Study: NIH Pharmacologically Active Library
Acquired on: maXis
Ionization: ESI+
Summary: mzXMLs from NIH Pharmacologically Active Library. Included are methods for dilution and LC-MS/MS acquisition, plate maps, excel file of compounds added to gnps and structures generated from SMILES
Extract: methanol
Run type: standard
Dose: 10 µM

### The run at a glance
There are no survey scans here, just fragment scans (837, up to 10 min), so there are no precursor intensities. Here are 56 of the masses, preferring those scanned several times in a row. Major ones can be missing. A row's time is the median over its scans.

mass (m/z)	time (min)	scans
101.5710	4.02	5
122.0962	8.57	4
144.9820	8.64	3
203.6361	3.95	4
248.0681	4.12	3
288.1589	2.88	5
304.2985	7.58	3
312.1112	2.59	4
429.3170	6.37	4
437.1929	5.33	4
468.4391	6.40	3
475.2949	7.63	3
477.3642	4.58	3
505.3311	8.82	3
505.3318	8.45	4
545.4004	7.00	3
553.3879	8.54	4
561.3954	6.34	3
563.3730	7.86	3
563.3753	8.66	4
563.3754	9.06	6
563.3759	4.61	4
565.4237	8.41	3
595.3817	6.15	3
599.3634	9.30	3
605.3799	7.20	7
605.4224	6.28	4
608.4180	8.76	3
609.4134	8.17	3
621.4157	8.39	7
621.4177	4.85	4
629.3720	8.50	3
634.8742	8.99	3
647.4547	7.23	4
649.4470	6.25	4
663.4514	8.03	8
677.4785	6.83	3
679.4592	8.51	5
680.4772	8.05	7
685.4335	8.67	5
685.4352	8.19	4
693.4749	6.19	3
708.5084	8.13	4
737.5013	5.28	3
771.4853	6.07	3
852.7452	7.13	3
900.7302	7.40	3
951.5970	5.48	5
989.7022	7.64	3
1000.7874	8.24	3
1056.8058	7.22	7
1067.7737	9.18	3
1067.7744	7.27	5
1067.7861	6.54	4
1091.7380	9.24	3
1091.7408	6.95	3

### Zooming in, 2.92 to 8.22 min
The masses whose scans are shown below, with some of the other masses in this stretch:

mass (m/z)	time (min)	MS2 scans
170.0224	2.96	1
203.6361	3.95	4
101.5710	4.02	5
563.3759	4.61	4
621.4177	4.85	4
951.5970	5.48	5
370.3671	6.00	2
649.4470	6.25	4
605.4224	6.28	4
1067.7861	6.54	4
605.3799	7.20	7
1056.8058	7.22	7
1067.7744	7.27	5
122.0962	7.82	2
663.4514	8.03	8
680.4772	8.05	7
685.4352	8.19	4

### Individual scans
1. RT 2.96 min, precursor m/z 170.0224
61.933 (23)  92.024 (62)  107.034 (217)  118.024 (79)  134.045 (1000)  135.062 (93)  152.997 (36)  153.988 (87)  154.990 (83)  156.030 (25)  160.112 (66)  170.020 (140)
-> The ion is C5H5ClN5+. Possibly formed in the source. Estimated probability 1.00.

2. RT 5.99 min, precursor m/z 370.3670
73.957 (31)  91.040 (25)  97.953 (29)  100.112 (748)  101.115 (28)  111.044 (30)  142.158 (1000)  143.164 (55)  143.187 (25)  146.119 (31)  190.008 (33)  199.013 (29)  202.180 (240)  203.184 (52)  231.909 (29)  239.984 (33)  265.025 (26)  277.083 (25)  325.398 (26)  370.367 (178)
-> Likely formula C23H47NO2 ([M+H]+, ion C23H48NO2+). Estimated probability 0.96. Likely class: Fatty Acyls.
Ranked candidates for C23H47NO2 [M+H]+:
  CCCCCCCCCCCCOC(=O)CCN(CCCC)CCCC (in silico), p=15%
  other, p=85%

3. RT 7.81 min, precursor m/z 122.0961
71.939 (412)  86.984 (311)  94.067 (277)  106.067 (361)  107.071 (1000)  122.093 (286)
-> Likely formula C8H11N ([M+H]+, ion C8H12N+). Estimated probability 0.98.
Ranked candidates for C8H11N [M+H]+:
  N,N-Dimethylaniline, CN(C)c1ccccc1, p=39%
  5-Ethyl-2-methylpyridine, CCc1ccc(C)nc1, p=7%
  2,4,6-Trimethylpyridine, Cc1cc(C)nc(C)c1, p=5%
  other, p=49%

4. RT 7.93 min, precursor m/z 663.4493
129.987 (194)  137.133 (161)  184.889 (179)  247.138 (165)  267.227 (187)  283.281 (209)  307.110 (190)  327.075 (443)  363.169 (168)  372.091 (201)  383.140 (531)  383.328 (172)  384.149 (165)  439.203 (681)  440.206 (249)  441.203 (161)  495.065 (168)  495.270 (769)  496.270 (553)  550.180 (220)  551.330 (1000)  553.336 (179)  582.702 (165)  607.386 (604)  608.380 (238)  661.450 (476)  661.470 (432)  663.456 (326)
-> The ion is C42H64O4P+. Estimated probability 0.91.
Ranked candidates for C42H63O4P [M+H]+:
  Tris(2,4-di-tert-butylphenyl)phosphate, CC(C)(C)c1ccc(OP(=O)(Oc2ccc(C(C)(C)C)cc2C(C)(C)C)Oc2ccc(C(C)(C)C)cc2C(C)(C)C)c(C(C)(C)C)c1, p=20%
  other, p=80%

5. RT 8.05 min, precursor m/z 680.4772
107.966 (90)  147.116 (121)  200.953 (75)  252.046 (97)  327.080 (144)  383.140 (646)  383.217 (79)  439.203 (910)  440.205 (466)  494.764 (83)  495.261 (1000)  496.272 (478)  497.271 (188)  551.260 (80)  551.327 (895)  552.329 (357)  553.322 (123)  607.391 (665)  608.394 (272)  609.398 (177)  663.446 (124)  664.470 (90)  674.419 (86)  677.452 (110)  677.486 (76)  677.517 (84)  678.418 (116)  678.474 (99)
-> The ion is C42H67NO4P+. Estimated probability 0.94. Likely class: Organic phosphoric acids and derivatives.

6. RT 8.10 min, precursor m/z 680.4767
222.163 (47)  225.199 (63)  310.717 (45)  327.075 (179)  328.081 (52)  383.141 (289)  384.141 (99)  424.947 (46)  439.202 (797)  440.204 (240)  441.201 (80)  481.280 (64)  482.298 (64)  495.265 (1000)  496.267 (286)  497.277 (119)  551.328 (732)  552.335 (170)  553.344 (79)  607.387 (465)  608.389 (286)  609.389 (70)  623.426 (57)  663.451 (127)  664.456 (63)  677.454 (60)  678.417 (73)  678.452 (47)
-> The ion is C42H67NO4P+. Estimated probability 0.94.

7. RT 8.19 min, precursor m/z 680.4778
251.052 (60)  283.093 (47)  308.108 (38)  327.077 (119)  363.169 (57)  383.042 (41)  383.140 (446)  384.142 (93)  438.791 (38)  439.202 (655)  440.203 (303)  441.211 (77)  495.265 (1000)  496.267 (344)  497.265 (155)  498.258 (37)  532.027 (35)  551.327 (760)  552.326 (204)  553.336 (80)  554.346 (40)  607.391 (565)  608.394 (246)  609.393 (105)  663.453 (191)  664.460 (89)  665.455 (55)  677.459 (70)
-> The ion is C42H67NO4P+. Estimated probability 0.94. Likely class: Organic phosphoric acids and derivatives.

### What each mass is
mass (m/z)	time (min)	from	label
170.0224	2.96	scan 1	C5H5ClN5+
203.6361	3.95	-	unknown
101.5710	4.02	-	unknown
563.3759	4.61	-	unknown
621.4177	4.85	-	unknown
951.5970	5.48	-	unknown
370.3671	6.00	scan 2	probably C23H47NO2 [M+H]+
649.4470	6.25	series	likely an ethoxylated polymer, in a series 44.026 Da apart in neutral mass
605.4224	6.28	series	likely an ethoxylated polymer, in a series 44.026 Da apart in neutral mass
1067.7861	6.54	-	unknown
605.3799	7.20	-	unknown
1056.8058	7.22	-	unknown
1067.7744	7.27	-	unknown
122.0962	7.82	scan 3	probably C8H11N [M+H]+
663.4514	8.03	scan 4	C42H64O4P+
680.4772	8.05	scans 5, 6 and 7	C42H67NO4P+
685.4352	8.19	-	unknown